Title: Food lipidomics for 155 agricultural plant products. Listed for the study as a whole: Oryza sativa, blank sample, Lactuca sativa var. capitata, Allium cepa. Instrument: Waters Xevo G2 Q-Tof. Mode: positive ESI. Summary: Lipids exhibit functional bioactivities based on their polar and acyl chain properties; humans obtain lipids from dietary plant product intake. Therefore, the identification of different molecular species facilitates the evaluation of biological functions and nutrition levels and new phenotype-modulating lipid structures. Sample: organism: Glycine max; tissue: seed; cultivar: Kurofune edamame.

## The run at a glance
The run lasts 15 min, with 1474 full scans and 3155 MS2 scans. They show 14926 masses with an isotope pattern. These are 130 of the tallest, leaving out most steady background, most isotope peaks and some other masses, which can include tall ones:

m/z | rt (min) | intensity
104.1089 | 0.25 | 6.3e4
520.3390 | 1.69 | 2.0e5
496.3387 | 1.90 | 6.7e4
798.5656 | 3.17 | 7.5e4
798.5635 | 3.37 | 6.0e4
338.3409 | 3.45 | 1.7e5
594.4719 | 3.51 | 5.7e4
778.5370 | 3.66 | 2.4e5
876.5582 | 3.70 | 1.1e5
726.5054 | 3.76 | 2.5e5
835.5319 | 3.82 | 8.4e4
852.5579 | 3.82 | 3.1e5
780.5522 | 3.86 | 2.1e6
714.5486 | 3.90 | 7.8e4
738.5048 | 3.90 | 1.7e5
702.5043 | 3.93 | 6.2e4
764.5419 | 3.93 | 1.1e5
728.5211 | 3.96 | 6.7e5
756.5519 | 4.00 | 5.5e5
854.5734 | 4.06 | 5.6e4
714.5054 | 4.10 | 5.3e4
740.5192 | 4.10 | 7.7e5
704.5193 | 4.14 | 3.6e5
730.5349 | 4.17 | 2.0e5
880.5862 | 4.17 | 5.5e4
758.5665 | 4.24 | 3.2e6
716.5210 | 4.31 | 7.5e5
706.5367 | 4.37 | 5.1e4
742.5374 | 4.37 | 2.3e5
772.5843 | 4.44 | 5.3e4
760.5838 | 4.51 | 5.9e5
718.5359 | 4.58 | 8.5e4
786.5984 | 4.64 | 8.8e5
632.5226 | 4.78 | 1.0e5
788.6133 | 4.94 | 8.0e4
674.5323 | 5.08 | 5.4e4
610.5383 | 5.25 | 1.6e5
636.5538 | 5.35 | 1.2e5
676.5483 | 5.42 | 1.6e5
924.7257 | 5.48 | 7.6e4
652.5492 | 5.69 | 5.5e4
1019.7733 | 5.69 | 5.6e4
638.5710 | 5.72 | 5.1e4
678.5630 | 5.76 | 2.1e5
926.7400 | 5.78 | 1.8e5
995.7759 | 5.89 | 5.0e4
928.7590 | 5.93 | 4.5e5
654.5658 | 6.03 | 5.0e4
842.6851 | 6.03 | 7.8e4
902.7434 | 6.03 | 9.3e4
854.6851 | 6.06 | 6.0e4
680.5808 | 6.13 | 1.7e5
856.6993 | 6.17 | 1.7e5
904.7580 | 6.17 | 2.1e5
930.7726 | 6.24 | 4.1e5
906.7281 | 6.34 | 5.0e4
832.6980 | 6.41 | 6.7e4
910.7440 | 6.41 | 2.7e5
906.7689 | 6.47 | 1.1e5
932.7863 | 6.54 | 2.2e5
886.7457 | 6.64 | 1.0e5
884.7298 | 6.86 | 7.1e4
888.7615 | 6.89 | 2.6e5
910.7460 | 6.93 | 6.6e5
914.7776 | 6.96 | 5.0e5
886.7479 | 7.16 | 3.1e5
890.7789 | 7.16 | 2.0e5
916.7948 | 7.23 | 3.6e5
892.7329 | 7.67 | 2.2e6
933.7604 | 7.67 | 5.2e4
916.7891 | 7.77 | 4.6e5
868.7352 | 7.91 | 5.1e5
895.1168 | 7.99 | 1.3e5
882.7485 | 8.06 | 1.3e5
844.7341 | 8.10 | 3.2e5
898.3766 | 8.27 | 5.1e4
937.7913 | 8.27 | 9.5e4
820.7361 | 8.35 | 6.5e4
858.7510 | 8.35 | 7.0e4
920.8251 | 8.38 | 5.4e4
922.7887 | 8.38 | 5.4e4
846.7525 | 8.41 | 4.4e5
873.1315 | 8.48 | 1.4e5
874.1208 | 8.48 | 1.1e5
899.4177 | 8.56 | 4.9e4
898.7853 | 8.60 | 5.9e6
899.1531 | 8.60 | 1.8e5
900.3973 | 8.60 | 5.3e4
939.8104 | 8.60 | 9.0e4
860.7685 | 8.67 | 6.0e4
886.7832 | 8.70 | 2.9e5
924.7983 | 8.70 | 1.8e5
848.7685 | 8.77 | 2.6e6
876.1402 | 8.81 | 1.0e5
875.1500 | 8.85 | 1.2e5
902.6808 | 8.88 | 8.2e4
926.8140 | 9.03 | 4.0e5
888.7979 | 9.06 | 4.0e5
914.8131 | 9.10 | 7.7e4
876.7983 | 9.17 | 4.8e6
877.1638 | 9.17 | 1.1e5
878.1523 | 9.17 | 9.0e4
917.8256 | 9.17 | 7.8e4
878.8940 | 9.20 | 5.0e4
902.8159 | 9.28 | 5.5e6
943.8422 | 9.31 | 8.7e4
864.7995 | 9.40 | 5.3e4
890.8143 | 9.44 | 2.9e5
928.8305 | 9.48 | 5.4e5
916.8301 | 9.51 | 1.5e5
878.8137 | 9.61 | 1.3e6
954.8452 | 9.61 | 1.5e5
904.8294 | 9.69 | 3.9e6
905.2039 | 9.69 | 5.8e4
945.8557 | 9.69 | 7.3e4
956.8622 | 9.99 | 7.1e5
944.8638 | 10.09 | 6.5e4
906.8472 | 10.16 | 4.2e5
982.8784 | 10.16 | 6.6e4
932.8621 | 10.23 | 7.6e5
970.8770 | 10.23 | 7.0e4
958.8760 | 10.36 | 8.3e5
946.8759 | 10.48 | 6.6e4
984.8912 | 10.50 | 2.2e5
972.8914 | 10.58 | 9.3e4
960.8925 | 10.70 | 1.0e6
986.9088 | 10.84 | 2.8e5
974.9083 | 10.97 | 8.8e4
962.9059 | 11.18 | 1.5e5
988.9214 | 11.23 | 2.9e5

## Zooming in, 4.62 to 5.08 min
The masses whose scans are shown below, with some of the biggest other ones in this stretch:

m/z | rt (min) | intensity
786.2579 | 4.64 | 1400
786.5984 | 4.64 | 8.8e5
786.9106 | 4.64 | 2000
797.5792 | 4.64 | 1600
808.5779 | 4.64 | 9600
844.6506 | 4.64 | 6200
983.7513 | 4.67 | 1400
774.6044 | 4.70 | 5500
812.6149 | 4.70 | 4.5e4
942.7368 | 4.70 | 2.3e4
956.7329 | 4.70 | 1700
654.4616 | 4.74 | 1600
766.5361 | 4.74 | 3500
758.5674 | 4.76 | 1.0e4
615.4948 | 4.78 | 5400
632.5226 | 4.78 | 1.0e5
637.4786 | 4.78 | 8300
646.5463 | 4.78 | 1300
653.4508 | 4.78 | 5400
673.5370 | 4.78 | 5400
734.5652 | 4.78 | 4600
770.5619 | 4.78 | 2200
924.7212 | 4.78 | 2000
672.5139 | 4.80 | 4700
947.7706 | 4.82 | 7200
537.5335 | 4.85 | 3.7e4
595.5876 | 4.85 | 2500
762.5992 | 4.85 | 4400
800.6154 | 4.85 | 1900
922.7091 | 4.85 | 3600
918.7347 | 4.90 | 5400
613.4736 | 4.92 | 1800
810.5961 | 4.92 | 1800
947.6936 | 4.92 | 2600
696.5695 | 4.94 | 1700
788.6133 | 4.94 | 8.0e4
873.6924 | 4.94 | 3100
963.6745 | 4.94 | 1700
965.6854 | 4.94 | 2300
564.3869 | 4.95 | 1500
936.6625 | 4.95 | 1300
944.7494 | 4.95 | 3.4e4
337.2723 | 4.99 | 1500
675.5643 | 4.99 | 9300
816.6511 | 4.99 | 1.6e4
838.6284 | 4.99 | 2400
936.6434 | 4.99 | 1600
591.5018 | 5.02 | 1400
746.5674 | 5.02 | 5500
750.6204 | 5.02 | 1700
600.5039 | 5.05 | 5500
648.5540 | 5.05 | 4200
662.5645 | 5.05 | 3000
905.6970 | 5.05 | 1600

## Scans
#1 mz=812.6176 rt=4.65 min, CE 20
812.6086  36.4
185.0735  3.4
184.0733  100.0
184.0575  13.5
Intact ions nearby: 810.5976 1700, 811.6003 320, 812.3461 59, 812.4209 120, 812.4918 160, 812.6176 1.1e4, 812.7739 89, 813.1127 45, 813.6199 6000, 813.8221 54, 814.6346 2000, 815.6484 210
Lipid: PC 38:3 (C46H86NO8P, [M+H]+).

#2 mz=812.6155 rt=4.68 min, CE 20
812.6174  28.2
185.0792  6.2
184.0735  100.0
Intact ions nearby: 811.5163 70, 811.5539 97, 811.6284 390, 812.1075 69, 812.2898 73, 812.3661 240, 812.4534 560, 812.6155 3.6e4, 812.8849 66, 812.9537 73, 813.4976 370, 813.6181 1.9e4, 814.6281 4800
[M+H]+ of PC 38:3, C46H86NO8P.

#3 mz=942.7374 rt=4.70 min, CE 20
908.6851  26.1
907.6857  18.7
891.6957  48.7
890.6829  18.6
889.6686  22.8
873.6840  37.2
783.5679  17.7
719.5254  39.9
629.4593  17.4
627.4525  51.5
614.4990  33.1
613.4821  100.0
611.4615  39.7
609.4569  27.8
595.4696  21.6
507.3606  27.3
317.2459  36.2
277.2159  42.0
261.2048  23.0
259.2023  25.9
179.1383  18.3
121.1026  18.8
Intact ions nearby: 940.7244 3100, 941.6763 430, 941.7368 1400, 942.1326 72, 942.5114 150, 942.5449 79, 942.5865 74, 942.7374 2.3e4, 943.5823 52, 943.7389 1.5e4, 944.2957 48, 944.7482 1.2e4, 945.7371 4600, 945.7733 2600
Fragments: 613.4821 C39H65O5+, 277.2159 C18H29O2+. Ion formula C57H100NO9+; adduct and structure open.

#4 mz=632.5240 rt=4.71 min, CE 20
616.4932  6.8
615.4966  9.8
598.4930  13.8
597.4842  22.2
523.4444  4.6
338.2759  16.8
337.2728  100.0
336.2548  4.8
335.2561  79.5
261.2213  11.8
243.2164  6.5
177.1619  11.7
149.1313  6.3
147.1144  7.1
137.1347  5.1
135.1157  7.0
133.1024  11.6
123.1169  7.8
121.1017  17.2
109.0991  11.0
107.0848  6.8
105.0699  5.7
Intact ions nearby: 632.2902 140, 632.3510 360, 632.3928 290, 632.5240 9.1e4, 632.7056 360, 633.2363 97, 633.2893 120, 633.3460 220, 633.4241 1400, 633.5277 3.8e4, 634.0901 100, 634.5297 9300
Fragment formulas: 597.4842 C39H65O4+, 337.2728 C21H37O3+, 335.2561 C21H35O3+, 121.1017 C9H13+. The fragments point to diacylglycerol: DG 18:2_18:3, C39H66O5, [M+NH4]+.

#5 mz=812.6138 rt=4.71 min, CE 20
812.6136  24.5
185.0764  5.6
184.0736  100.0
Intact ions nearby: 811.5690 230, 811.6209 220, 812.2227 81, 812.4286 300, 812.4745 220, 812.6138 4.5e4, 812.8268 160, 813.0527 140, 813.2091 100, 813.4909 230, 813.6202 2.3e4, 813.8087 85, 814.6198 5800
Likely formula C46H86NO8P ([M+H]+, ion C46H87NO8P+).

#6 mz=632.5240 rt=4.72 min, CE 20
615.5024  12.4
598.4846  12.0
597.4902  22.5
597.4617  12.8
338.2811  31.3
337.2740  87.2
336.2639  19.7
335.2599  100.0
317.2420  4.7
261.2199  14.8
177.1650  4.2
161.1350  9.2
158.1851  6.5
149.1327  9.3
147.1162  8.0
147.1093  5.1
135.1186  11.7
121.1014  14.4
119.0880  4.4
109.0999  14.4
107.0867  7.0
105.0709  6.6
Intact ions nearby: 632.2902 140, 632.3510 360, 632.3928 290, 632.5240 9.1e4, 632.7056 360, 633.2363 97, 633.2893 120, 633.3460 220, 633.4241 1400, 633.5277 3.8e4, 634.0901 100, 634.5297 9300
Assigned ions: 598.4846 C38H64NO4+, 597.4902 C39H65O4+, 337.2740 C21H37O3+, 335.2599 C21H35O3+, 261.2199 C18H29O+, 121.1014 C9H13+. The fragments point to diacylglycerol: DG 18:2_18:3, C39H66O5, [M+NH4]+.

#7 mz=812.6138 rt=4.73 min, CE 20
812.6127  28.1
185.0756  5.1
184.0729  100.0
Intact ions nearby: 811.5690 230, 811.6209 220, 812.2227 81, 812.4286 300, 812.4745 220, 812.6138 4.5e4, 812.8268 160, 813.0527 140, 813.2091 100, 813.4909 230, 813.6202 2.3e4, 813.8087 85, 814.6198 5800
Likely formula C46H86NO8P ([M+H]+, ion C46H87NO8P+).

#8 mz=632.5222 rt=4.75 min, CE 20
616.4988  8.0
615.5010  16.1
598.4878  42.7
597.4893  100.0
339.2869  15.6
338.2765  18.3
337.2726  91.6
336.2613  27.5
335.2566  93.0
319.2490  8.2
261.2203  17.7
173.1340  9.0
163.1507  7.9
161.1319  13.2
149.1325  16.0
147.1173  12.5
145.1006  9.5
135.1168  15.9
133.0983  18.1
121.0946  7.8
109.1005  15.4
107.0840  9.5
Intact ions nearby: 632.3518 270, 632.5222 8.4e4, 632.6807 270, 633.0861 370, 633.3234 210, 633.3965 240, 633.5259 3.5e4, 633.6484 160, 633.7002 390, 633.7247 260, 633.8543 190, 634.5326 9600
Level 3: DG 18:2_18:3 | C39H66O5 | [M+NH4]+.

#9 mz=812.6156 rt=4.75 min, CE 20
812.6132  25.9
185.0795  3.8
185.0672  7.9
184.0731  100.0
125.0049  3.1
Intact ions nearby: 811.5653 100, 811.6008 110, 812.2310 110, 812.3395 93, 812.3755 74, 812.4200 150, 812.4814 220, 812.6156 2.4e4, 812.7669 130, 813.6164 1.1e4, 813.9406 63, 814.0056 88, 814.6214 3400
[M+H]+ of PC 38:3, C46H86NO8P (rule-based lipid annotation).

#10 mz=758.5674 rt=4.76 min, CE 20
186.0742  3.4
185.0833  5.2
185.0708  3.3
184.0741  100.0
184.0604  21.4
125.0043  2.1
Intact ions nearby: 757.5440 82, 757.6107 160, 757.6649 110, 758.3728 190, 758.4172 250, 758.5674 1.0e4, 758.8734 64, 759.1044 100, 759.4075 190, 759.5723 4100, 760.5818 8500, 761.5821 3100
Fragments: 184.0741 C5H15NO4P+, 184.0604 C8H10NO4+. Level 3: PC 34:2 | C42H80NO8P | [M+H]+.

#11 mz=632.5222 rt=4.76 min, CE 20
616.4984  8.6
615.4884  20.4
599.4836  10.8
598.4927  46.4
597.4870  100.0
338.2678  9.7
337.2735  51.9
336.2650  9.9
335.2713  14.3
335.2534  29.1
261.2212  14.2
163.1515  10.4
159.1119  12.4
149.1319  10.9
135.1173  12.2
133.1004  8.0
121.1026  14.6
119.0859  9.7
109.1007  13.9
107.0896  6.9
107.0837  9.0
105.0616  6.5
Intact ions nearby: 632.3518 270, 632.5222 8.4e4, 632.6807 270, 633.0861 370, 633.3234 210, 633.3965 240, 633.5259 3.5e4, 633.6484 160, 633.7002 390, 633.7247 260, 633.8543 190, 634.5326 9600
Peaks explained: 597.4870 C39H65O4+, 337.2735 C21H37O3+, 261.2212 C18H29O+. Ion formula C39H70NO5+; adduct and structure open. Class: Glycerolipids.

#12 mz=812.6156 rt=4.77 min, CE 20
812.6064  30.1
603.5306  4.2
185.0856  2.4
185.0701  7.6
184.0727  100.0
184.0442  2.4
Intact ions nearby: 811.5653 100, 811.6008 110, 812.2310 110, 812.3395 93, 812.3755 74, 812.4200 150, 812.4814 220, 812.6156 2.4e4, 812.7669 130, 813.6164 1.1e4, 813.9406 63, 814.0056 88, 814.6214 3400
Fragments are those of a phosphatidylcholine. Mass fits PC 38:3, C46H86NO8P, as [M+H]+.

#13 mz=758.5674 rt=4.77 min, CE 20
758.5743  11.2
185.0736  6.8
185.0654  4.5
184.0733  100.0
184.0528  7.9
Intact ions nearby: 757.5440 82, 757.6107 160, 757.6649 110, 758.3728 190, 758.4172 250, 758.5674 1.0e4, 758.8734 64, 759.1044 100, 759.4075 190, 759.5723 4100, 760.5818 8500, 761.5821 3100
[M+H]+ of PC 34:2, C42H80NO8P (rule-based lipid annotation). Sum composition; the individual chains are not resolved.

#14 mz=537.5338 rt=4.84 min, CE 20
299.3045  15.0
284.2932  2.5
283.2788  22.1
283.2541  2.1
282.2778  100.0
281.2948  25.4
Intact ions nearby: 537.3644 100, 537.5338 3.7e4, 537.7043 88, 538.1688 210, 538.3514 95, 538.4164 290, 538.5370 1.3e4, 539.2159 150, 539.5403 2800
Assigned ions: 282.2778 C18H36NO+, 281.2948 C18H37N2+. [M+H]+ of C34H68N2O2; a weak lead is N-[2-(hexadecanoylamino)ethyl]hexadecanamide, CCCCCCCCCCCCCCCC(=O)NCCNC(=O)CCCCCCCCCCCCCCC or something close to it.

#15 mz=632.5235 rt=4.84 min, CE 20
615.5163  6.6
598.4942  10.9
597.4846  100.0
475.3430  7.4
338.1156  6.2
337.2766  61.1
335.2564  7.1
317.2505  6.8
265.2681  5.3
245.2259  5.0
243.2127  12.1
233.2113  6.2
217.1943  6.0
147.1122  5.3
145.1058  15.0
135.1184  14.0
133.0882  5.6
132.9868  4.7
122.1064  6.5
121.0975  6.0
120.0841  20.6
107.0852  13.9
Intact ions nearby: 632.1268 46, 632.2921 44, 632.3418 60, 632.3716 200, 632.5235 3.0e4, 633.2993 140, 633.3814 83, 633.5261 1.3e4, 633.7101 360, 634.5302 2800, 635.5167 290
Assigned ions: 597.4846 C39H65O4+, 475.3430 C29H47O5+, 335.2564 C21H35O3+, 233.2113 C13H29O3+, 217.1943 C16H25+, 107.0852 C8H11+. Ion formula C39H70NO5+; adduct and structure open.

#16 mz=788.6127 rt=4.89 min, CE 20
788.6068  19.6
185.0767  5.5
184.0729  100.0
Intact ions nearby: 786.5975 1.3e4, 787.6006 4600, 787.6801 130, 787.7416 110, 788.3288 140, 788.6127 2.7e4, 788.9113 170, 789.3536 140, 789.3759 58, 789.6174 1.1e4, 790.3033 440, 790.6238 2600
Likely formula C44H86NO8P ([M+H]+, ion C44H87NO8P+). Class: Glycerophospholipids.

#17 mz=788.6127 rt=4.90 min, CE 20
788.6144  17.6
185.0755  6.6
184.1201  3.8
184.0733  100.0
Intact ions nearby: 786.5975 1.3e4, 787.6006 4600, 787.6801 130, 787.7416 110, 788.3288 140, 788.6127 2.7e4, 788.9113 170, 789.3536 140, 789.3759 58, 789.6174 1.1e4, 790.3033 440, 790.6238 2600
Likely formula C44H86NO8P ([M+H]+, ion C44H87NO8P+).

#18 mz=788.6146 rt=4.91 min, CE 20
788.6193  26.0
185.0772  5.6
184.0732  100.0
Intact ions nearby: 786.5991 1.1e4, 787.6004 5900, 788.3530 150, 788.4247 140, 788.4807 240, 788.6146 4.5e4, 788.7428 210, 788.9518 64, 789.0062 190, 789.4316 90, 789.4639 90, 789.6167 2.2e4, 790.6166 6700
Likely formula C44H86NO8P ([M+H]+, ion C44H87NO8P+). Class: Glycerophospholipids.

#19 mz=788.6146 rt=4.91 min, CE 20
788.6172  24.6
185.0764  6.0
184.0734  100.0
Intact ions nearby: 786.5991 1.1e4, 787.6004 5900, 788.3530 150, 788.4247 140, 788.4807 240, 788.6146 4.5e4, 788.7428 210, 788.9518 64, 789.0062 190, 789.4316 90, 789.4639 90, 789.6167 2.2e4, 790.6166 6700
Likely formula C44H86NO8P ([M+H]+, ion C44H87NO8P+).

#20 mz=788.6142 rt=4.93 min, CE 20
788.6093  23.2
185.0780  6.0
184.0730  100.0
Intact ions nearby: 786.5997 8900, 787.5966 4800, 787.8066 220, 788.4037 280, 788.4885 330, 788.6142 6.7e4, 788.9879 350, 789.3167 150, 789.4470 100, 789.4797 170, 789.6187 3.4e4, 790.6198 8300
Likely formula C44H86NO8P ([M+H]+, ion C44H87NO8P+).

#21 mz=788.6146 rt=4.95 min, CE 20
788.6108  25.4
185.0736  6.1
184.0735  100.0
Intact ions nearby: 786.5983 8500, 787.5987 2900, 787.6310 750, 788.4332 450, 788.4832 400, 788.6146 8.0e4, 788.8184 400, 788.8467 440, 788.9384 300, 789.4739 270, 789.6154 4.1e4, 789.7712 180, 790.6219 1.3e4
Likely formula C44H86NO8P ([M+H]+, ion C44H87NO8P+).

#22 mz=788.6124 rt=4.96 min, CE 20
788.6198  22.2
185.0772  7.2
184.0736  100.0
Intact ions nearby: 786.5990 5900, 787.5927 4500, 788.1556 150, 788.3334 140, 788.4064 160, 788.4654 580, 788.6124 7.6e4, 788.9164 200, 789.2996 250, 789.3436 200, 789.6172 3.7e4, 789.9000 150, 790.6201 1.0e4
Likely formula C44H86NO8P ([M+H]+, ion C44H87NO8P+).

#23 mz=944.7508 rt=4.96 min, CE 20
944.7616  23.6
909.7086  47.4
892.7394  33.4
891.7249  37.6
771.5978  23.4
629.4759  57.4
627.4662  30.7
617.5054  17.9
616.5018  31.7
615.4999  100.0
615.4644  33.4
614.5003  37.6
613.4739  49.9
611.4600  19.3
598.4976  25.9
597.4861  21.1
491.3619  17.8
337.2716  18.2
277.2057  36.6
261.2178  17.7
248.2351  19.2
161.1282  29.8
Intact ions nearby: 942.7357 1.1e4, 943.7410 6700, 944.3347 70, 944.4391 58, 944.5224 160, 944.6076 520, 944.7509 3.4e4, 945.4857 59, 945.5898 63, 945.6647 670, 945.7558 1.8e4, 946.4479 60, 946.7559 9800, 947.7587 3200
Best ion formula, uncertain: C57H102NO9+. A better scan would help confirm this.

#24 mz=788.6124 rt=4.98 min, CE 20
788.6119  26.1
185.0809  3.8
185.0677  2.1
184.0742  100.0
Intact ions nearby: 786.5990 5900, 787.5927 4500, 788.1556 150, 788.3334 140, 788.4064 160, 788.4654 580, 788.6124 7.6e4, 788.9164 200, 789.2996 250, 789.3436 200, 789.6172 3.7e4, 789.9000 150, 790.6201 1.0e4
Level 3: PC 36:1 | C44H86NO8P | [M+H]+.

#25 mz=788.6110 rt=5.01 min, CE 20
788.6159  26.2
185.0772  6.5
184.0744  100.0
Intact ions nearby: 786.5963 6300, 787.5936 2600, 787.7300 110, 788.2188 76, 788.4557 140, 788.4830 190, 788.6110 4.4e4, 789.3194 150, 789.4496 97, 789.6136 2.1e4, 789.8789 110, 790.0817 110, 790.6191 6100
phosphatidylcholine; PC 36:1; C44H86NO8P; [M+H]+.

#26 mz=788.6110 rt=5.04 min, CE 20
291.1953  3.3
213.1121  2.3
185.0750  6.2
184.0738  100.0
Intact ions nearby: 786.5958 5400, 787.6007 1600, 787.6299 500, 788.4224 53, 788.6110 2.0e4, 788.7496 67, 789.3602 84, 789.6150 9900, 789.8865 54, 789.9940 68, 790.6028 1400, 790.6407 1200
[M+H]+ of PC 36:1, C44H86NO8P (rule-based lipid annotation).

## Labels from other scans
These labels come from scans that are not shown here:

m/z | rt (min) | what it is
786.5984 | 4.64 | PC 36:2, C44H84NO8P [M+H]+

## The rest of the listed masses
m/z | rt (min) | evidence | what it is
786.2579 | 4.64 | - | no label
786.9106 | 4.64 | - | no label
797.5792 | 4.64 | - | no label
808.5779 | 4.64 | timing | probably [M+Na]+ of the molecule that gives 786.5984 (PC 36:2)
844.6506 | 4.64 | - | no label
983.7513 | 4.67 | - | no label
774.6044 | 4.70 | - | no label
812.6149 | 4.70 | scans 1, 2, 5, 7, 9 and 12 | PC 38:3, C46H86NO8P [M+H]+
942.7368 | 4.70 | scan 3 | C57H100NO9+
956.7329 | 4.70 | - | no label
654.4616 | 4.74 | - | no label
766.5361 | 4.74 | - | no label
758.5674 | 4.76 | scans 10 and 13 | PC 34:2, C42H80NO8P [M+H]+
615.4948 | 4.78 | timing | probably [M+H]+ of the molecule that gives 632.5226 (DG 18:2_18:3)
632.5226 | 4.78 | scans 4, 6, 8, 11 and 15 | DG 18:2_18:3, C39H66O5 [M+NH4]+
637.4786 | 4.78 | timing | probably [M+Na]+ of the molecule that gives 632.5226 (DG 18:2_18:3)
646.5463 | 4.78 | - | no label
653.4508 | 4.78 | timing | probably [M+K]+ of the molecule that gives 632.5226 (DG 18:2_18:3)
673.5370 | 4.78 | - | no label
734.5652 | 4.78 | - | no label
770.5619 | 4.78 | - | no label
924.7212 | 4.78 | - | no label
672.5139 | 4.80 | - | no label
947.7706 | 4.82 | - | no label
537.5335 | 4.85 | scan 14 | tentatively N-[2-(hexadecanoylamino)ethyl]hexadecanamide or an isomer, C34H68N2O2 [M+H]+, usually a lab contaminant
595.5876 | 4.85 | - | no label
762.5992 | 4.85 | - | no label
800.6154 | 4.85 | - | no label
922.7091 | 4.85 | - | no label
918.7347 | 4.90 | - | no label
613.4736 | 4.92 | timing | probably an in-source fragment of the molecule that gives 944.7494 (tentatively C57H102NO9+)
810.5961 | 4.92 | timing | probably [M+Na]+ of the molecule that gives 788.6133 (PC 36:1)
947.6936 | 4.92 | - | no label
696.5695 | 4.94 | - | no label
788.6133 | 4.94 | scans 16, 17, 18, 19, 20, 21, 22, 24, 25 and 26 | PC 36:1, C44H86NO8P [M+H]+
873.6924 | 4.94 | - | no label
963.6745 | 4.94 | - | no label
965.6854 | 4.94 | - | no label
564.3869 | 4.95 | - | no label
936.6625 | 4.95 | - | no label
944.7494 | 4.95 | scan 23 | tentatively C57H102NO9+
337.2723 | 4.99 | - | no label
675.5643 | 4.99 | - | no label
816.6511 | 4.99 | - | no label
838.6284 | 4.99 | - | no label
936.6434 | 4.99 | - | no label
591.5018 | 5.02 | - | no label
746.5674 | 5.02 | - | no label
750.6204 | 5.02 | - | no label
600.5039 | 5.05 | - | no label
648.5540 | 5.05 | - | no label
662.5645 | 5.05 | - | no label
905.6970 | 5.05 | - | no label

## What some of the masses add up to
- At 4.64 min, 2 masses probably come from one molecule, PC 36:2 (C44H84NO8P): 786.5984 [M+H]+ and 808.5779 [M+Na]+.
- At 4.78 min, 4 masses probably come from one molecule, DG 18:2_18:3 (C39H66O5): 632.5226 [M+NH4]+, 615.4948 [M+H]+, 637.4786 [M+Na]+ and 653.4508 [M+K]+.
- At 4.94 min, 2 masses probably come from one molecule, PC 36:1 (C44H86NO8P): 788.6133 [M+H]+ and 810.5961 [M+Na]+.